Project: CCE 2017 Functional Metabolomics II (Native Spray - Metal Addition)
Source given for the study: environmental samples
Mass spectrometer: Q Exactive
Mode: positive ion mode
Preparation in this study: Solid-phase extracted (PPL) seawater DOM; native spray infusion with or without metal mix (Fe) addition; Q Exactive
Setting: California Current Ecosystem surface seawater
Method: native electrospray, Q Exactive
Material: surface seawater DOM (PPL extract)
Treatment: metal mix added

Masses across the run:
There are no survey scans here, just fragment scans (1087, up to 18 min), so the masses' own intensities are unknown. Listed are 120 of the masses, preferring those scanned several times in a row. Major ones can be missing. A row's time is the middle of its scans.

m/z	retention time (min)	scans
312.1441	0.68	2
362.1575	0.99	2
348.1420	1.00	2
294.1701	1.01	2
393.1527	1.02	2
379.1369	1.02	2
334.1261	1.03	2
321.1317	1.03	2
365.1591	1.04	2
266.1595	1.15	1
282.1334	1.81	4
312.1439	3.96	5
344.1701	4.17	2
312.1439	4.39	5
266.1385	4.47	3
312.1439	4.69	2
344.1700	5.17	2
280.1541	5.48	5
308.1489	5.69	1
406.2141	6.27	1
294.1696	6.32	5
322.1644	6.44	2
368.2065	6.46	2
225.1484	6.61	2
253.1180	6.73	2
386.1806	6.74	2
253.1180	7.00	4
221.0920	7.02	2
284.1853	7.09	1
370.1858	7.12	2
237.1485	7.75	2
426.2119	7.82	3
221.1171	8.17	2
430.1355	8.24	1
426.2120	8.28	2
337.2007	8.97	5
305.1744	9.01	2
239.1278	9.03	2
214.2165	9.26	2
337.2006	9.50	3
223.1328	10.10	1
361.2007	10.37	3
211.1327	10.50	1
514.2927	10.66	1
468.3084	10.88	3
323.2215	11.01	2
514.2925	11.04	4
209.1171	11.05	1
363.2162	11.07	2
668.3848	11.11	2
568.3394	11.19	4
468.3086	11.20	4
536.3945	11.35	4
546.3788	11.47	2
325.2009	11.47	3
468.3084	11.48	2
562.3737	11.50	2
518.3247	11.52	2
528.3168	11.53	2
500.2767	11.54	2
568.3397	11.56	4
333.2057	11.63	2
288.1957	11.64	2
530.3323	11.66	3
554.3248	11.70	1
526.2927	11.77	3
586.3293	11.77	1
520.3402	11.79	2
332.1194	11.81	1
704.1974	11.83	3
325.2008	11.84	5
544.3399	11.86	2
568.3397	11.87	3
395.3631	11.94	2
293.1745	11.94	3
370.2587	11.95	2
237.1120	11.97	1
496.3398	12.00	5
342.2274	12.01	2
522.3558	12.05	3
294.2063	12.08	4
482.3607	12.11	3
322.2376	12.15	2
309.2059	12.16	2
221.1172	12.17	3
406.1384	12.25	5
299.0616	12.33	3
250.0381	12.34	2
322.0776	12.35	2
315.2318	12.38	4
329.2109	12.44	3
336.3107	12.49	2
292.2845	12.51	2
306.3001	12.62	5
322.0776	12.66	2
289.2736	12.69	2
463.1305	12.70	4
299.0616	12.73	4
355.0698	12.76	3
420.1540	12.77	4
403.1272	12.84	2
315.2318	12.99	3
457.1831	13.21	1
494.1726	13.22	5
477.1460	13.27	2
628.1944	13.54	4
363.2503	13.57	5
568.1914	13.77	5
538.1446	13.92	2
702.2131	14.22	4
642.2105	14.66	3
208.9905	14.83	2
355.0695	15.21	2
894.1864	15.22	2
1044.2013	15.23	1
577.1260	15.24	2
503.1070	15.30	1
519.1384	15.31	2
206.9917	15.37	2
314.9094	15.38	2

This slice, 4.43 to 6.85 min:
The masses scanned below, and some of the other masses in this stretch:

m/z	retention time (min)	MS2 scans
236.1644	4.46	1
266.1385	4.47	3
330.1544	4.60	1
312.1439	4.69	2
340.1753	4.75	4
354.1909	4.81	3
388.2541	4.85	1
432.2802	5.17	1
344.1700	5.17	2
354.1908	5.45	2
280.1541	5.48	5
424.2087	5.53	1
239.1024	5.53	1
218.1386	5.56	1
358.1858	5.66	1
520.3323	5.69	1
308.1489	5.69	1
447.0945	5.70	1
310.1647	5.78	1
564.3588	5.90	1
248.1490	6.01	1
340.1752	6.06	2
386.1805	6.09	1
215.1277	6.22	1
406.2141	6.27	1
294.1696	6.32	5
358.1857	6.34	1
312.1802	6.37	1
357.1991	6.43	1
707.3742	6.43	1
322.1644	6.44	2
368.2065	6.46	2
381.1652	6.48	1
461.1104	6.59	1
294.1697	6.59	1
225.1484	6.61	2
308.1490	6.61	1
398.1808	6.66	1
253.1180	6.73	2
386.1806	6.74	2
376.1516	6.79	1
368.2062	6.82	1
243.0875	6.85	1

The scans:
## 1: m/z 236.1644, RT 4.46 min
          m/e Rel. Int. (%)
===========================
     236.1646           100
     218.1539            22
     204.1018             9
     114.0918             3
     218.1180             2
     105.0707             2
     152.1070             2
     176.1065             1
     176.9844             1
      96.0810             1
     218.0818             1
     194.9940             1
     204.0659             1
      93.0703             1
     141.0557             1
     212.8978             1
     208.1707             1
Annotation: Best ion formula, uncertain: C14H22NO2+. This spectrum alone may not be enough to confirm it.
Annotated peaks:
- 93.0703: C7H9+
- 96.0810: C6H10N+
- 105.0707: C8H9+
- 114.0918: C6H12NO+
- 152.1070: C9H14NO+ loss of C5H8O
- 208.1707: C13H22NO+ loss of CO
- 218.1539: C14H20NO+ loss of H2O
- 236.1646: C14H22NO2+ (precursor)

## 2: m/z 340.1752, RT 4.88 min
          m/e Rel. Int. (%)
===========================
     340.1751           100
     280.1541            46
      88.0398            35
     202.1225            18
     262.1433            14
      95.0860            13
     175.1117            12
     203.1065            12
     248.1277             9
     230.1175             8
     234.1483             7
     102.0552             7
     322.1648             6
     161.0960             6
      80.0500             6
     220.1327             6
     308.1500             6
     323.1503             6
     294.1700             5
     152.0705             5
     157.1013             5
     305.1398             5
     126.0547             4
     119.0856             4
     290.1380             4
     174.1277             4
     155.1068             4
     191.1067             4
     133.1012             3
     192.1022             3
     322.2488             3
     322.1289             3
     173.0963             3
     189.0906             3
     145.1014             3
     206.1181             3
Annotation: Ion C17H26NO6+, likely [M+H]+ of C17H25NO6; structure open. Class: Carboxylic acids and derivatives.
Annotated peaks:
- 80.0500: C5H6N+
- 88.0398: C3H6NO2+
- 95.0860: C7H11+
- 102.0552: C4H8NO2+
- 119.0856: C9H11+
- 126.0547: C6H8NO2+
- 133.1012: C10H13+
- 145.1014: C11H13+
- 152.0705: C8H10NO2+
- 155.1068: C9H15O2+
- 157.1013: C12H13+
- 161.0960: C11H13O+
- 173.0963: C12H13O+
- 174.1277: C12H16N+
- 175.1117: C12H15O+
- 191.1067: C12H15O2+
- 192.1022: C11H14NO2+
- 202.1225: C13H16NO+
- 203.1065: C13H15O2+
- 206.1181: C12H16NO2+
- 230.1175: C14H16NO2+
- 294.1700: C16H24NO4+ loss of CH2O2
- 305.1398: C17H21O5+ loss of H2O + NH3
- 308.1500: C16H22NO5+ loss of CH4O
- 323.1503: C17H23O6+ loss of NH3
- 340.1751: C17H26NO6+ (precursor)

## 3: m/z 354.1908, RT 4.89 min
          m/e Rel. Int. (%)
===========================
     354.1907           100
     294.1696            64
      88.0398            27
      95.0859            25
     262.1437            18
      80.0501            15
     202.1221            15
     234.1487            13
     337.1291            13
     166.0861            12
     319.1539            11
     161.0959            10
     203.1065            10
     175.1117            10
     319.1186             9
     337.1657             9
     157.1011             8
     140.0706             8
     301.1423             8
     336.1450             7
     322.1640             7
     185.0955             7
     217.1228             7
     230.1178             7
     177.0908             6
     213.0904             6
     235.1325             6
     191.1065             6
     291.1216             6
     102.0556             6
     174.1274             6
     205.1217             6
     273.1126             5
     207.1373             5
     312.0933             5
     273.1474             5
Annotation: Ion C18H28NO6+, likely [M+H]+ of C18H27NO6; structure open.

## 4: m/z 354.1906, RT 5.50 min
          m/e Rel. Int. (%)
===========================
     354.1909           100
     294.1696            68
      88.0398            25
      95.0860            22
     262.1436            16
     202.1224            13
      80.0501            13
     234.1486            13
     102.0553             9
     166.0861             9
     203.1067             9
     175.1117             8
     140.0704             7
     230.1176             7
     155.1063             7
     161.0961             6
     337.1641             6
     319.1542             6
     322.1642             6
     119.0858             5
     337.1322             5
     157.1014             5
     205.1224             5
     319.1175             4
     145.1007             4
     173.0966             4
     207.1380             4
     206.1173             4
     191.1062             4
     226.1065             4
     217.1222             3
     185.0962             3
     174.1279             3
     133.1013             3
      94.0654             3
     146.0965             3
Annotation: Ion C18H28NO6+, likely [M+H]+ of C18H27NO6; structure open.

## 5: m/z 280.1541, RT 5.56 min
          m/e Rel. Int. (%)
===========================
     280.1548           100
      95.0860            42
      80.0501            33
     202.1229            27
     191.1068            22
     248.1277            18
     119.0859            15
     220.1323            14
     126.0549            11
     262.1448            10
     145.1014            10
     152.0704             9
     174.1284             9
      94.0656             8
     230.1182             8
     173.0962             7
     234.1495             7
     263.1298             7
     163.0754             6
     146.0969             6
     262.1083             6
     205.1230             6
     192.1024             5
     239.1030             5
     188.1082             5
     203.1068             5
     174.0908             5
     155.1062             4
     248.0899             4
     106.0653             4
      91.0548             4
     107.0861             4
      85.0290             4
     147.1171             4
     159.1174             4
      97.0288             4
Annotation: The ion is C15H22NO4+. May be an in-source fragment.
Annotated peaks:
- 80.0501: C5H6N+
- 85.0290: C4H5O2+
- 91.0548: C7H7+
- 94.0656: C6H8N+
- 95.0860: C7H11+
- 97.0288: C5H5O2+
- 106.0653: C7H8N+
- 107.0861: C8H11+
- 119.0859: C9H11+
- 126.0549: C6H8NO2+
- 145.1014: C11H13+
- 146.0969: C10H12N+
- 147.1171: C11H15+
- 152.0704: C8H10NO2+
- 159.1174: C12H15+
- 163.0754: C10H11O2+
- 173.0962: C12H13O+
- 174.1284: C12H16N+
- 188.1082: C12H14NO+ loss of C3H8O3
- 191.1068: C12H15O2+ loss of C3H7NO2
- 192.1024: C11H14NO2+ loss of C4H8O2
- 202.1229: C13H16NO+ loss of C2H6O3
- 203.1068: C13H15O2+ loss of C2H7NO2
- 205.1230: C13H17O2+ loss of C2H5NO2
- 230.1182: C14H16NO2+
- 234.1495: C14H20NO2+ loss of CH2O2
- 262.1448: C15H20NO3+ loss of H2O
- 280.1548: C15H22NO4+ (precursor)

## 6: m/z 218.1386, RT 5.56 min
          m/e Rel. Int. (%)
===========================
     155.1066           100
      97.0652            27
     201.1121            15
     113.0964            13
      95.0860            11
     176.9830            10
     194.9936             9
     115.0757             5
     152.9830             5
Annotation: Ion C10H20NO4+, likely [M+NH4]+ of C10H16O4; structure open.
Annotated peaks:
- 95.0860: C7H11+
- 97.0652: C6H9O+
- 113.0964: C7H13O+
- 115.0757: C6H11O2+
- 155.1066: C9H15O2+ loss of CH5NO2
- 201.1121: C10H17O4+ loss of NH3

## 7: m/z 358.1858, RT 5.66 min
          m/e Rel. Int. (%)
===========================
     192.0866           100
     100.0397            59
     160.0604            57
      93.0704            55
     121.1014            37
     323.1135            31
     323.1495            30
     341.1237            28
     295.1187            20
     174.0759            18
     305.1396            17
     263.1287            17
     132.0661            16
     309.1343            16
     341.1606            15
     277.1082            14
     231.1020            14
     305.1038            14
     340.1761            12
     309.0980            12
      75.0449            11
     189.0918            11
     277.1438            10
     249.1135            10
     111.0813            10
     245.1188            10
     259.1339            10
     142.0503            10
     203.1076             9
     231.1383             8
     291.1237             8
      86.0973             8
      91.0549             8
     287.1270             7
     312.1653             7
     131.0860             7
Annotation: The ion is C17H28NO7+. Class: Carboxylic acids and derivatives.
Annotated peaks:
- 75.0449: C3H7O2+
- 86.0973: C5H12N+
- 91.0549: C7H7+
- 93.0704: C7H9+
- 100.0397: C4H6NO2+
- 111.0813: C7H11O+
- 121.1014: C9H13+
- 131.0860: C10H11+
- 132.0661: C5H10NO3+
- 142.0503: C6H8NO3+
- 160.0604: C6H10NO4+
- 174.0759: C7H12NO4+
- 189.0918: C12H13O2+
- 192.0866: C7H14NO5+
- 231.1020: C14H15O3+
- 231.1383: C15H19O2+
- 245.1188: C15H17O3+
- 249.1135: C14H17O4+
- 259.1339: C16H19O3+
- 263.1287: C15H19O4+
- 277.1082: C15H17O5+
- 277.1438: C16H21O4+
- 291.1237: C16H19O5+
- 295.1187: C15H19O6+
- 305.1396: C17H21O5+ loss of 2 H2O + NH3
- 309.1343: C16H21O6+
- 323.1495: C17H23O6+ loss of H2O + NH3
- 340.1761: C17H26NO6+ loss of H2O
- 341.1606: C17H25O7+ loss of NH3

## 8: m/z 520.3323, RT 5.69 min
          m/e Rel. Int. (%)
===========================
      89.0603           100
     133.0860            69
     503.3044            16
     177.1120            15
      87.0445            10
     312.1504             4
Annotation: undecaethylene glycol, C22H46O12, [M+NH4]+, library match (level 2). SMILES C(COCCOCCOCCOCCOCCOCCOCCOCCO)OCCOCCO. Belongs to Organooxygen compounds.
Annotated peaks:
- 87.0445: C4H7O2+
- 89.0603: C4H9O2+ (*CCOCCO)
- 133.0860: C6H13O3+ (*CCOCCOCCO)
- 177.1120: C8H17O4+ (*CCOCCOCCOCCO)

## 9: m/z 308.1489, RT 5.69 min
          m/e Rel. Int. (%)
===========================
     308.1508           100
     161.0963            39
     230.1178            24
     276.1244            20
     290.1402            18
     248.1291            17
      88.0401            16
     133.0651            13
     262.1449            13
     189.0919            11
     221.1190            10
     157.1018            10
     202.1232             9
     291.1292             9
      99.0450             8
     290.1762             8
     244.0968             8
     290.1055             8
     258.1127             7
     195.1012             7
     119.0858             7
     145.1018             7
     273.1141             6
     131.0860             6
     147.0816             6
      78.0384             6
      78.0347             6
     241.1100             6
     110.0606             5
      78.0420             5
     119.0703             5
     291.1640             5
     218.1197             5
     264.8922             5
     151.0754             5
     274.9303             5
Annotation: The ion is C16H22NO5+.
Annotated peaks:
- 78.0347: C5H4N+
- 88.0401: C3H6NO2+
- 99.0450: C5H7O2+
- 110.0606: C6H8NO+
- 119.0703: C5H11O3+
- 119.0858: C9H11+
- 131.0860: C10H11+
- 133.0651: C9H9O+
- 145.1018: C11H13+
- 147.0816: C10H11O+
- 151.0754: C9H11O2+
- 157.1018: C12H13+
- 161.0963: C11H13O+
- 189.0919: C12H13O2+
- 202.1232: C13H16NO+
- 221.1190: C13H17O3+ loss of C3H5NO2
- 230.1178: C14H16NO2+ loss of C2H6O3
- 241.1100: C15H15NO2+•
- 244.0968: C14H14NO3+
- 248.1291: C14H18NO3+ loss of C2H4O2
- 258.1127: C15H16NO3+
- 262.1449: C15H20NO3+ loss of CH2O2
- 273.1141: C16H17O4+ loss of H2O + NH3
- 276.1244: C15H18NO4+ loss of CH4O
- 290.1402: C16H20NO4+ loss of H2O
- 308.1508: C16H22NO5+ (precursor)

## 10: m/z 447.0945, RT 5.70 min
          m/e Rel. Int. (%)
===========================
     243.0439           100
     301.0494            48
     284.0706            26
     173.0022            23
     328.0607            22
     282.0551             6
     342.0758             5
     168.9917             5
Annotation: Formula candidates: C12H24N4O10PS+, score 0.22. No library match.

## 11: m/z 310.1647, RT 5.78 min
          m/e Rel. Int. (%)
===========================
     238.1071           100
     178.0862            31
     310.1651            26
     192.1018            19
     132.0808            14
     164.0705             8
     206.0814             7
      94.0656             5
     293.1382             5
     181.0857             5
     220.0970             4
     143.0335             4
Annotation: Best ion formula, uncertain: C16H24NO5+.

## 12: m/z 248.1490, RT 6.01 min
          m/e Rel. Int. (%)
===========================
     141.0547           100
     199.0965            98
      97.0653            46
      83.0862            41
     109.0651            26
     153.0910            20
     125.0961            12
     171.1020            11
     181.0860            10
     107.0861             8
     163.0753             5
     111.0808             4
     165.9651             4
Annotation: Ion C11H22NO5+, likely [M+NH4]+ of C11H18O5; structure open.
Annotated peaks:
- 83.0862: C6H11+
- 97.0653: C6H9O+
- 107.0861: C8H11+
- 109.0651: C7H9O+
- 111.0808: C7H11O+
- 125.0961: C8H13O+
- 153.0910: C9H13O2+
- 163.0753: C10H11O2+
- 171.1020: C9H15O3+ loss of C2H7NO2
- 181.0860: C10H13O3+
- 199.0965: C10H15O4+

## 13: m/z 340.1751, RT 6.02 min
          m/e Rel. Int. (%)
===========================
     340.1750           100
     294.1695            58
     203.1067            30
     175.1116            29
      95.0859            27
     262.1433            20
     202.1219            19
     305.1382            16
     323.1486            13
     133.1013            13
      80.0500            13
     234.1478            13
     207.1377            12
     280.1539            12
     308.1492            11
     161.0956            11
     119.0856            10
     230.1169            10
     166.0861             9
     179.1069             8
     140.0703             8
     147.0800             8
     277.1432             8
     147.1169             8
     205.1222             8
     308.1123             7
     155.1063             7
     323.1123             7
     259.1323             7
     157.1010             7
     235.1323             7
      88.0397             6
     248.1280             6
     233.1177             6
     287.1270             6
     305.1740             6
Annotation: The ion is C17H26NO6+.

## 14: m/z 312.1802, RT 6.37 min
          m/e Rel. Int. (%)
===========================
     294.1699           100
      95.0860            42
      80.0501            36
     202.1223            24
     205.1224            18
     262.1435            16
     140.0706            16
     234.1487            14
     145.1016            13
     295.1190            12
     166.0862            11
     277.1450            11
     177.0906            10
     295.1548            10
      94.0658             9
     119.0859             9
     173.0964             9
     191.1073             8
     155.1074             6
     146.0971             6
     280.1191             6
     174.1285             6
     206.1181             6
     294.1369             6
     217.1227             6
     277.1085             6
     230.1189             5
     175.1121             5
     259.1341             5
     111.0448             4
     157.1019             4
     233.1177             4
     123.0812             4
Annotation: Best ion formula, uncertain: C16H26NO5+. This ion alone may not settle the call.

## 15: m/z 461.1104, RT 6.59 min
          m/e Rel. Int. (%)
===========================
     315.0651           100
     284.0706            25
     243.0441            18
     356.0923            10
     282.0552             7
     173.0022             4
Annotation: Formula candidates: C13H26N4O10PS+, score 0.34. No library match.

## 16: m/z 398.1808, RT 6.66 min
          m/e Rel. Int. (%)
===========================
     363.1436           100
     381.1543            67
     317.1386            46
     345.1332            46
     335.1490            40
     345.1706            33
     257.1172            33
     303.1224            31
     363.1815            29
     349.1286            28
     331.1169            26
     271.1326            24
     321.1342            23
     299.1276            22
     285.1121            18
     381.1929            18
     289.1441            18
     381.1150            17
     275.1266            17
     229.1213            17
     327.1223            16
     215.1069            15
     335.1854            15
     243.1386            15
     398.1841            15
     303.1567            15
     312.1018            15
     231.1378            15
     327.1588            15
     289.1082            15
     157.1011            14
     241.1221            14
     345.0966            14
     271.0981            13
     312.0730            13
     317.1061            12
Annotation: Ion C19H28NO8+, likely [M+NH4]+ of C19H24O8; structure open.

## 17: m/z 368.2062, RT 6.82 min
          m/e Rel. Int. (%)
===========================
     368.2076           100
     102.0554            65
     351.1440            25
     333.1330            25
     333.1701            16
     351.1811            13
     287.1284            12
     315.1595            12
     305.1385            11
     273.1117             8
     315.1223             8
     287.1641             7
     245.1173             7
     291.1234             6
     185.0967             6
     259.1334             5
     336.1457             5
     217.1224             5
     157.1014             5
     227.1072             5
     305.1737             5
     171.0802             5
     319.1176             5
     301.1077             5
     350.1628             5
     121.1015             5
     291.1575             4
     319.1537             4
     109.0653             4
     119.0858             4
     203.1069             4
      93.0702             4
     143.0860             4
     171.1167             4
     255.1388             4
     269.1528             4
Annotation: Precursor loses NH3 to 351.1811, H2O + NH3 to 333.1701. Fragments with one fitting formula: 157.1014 C12H13+, 143.0860 C11H11+, 121.1015 C9H13+, 119.0858 C9H11+, 109.0653 C7H9O+, 102.0554 C4H8NO2+, 93.0702 C7H9+. No formula scored well. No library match.

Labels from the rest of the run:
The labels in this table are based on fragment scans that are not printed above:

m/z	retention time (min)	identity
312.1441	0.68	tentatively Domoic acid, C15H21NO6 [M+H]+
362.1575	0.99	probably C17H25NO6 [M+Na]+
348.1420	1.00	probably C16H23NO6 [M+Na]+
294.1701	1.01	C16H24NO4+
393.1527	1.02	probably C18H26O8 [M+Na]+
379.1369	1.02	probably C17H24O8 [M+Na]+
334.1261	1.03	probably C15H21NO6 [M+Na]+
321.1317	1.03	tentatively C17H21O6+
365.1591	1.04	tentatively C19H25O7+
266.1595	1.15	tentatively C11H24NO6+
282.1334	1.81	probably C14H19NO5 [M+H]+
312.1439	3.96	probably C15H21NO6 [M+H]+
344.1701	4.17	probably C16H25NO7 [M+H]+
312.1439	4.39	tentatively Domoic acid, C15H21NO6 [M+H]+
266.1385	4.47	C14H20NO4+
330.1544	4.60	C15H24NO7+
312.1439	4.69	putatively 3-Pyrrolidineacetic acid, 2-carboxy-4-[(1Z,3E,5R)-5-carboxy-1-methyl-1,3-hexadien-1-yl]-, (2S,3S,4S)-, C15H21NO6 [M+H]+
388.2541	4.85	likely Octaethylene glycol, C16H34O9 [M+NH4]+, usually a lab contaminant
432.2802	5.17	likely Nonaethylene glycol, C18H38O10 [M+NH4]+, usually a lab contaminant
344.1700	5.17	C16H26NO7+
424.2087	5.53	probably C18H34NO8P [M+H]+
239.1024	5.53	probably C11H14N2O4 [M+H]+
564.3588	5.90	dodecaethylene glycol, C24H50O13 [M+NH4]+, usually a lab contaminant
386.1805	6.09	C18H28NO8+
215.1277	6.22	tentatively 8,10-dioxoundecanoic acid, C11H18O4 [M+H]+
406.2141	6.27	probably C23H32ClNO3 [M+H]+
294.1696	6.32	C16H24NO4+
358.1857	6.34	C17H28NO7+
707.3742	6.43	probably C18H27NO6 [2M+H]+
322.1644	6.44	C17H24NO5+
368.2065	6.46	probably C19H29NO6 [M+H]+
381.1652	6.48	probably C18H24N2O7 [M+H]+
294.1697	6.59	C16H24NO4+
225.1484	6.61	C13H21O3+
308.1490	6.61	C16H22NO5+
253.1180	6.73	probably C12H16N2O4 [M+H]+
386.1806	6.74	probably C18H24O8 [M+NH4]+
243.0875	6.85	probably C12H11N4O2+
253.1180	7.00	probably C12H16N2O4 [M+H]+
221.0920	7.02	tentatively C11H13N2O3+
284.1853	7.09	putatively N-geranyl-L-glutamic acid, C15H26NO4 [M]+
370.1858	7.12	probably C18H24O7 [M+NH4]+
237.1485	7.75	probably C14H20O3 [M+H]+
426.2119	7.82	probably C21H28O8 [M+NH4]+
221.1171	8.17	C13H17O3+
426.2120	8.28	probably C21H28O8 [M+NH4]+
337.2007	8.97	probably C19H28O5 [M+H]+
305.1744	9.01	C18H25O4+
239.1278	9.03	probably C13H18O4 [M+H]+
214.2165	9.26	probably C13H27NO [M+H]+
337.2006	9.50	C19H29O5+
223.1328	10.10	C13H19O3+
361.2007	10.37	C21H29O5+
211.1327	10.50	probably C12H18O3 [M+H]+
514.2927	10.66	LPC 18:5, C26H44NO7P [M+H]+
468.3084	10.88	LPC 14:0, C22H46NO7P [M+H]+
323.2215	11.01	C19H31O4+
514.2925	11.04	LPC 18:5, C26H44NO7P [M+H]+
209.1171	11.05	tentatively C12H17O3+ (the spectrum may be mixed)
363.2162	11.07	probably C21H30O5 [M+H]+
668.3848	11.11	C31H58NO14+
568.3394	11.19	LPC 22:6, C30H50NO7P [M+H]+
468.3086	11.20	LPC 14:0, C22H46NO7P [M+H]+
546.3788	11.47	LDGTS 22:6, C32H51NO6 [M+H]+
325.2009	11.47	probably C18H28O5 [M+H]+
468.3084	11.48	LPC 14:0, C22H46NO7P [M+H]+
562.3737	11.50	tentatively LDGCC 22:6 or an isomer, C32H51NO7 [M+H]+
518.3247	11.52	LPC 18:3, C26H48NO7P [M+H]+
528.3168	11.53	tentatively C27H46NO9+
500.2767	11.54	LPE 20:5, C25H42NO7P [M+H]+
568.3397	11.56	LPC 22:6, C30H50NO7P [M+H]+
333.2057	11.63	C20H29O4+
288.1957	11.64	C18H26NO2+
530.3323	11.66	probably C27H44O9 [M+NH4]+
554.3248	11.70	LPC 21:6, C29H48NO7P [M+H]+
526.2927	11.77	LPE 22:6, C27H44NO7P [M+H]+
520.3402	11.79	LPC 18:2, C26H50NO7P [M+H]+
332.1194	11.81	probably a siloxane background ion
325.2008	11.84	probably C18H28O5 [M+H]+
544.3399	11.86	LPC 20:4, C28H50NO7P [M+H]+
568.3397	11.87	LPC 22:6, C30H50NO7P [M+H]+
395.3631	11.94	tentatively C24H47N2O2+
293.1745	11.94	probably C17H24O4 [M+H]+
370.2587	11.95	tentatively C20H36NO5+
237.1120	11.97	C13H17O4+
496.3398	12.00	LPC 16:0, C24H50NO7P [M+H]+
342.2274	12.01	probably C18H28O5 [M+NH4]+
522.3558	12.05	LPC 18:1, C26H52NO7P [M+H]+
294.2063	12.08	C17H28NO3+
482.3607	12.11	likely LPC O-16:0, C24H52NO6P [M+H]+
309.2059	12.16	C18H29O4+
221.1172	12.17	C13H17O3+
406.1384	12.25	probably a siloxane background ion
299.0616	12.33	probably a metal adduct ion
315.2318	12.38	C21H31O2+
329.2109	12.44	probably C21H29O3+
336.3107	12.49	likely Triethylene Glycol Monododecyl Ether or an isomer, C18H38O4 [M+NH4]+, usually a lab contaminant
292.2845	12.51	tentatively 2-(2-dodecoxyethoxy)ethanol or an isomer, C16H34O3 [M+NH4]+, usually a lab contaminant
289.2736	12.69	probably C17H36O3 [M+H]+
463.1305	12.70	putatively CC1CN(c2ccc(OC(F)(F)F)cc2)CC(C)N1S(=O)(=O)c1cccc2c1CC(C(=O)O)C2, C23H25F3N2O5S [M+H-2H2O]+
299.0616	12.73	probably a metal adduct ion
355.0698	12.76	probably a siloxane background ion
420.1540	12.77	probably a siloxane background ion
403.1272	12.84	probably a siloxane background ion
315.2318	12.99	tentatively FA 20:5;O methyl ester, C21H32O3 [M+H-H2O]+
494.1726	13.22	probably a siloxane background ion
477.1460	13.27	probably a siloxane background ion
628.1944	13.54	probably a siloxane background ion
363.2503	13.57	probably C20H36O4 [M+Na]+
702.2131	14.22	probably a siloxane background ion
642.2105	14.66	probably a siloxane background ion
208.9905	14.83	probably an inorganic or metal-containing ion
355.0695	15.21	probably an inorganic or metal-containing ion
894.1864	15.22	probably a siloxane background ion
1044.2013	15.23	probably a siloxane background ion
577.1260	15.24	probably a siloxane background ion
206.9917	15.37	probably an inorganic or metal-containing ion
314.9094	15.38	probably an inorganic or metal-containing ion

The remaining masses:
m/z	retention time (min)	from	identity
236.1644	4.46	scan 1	tentatively C14H22NO2+
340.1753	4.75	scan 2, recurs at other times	probably C17H25NO6 [M+H]+ (perhaps background, or a peak's tail)
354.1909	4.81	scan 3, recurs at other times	probably C18H27NO6 [M+H]+ (perhaps background, or a peak's tail)
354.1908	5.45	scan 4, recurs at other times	probably C18H27NO6 [M+H]+ (perhaps background, or a peak's tail)
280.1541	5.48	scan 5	C15H22NO4+
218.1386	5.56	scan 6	probably C10H16O4 [M+NH4]+
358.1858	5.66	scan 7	C17H28NO7+
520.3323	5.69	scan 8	putatively undecaethylene glycol, C22H46O12 [M+NH4]+, usually a lab contaminant
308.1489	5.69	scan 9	C16H22NO5+
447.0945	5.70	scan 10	unassigned
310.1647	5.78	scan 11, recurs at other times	tentatively C16H24NO5+ (perhaps background, or a peak's tail)
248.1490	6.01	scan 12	probably C11H18O5 [M+NH4]+
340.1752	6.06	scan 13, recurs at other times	probably C17H26NO6+ (perhaps background, or a peak's tail)
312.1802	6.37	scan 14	tentatively C16H26NO5+
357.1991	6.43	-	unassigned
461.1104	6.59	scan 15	unassigned
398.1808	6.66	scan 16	probably C19H24O8 [M+NH4]+
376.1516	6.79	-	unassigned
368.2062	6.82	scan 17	unassigned
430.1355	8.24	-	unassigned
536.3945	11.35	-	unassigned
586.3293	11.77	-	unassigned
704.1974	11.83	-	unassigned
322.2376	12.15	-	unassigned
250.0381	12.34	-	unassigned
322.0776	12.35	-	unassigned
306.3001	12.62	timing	probably [M+NH4]+ of the molecule that gives 289.2736 (C17H36O3)
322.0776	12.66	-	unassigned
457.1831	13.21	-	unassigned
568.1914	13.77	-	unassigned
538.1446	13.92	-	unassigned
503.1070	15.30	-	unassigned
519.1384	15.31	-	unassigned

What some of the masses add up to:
- At 12.69 min, 2 masses probably come from one molecule, C17H36O3: 289.2736 [M+H]+ and 306.3001 [M+NH4]+.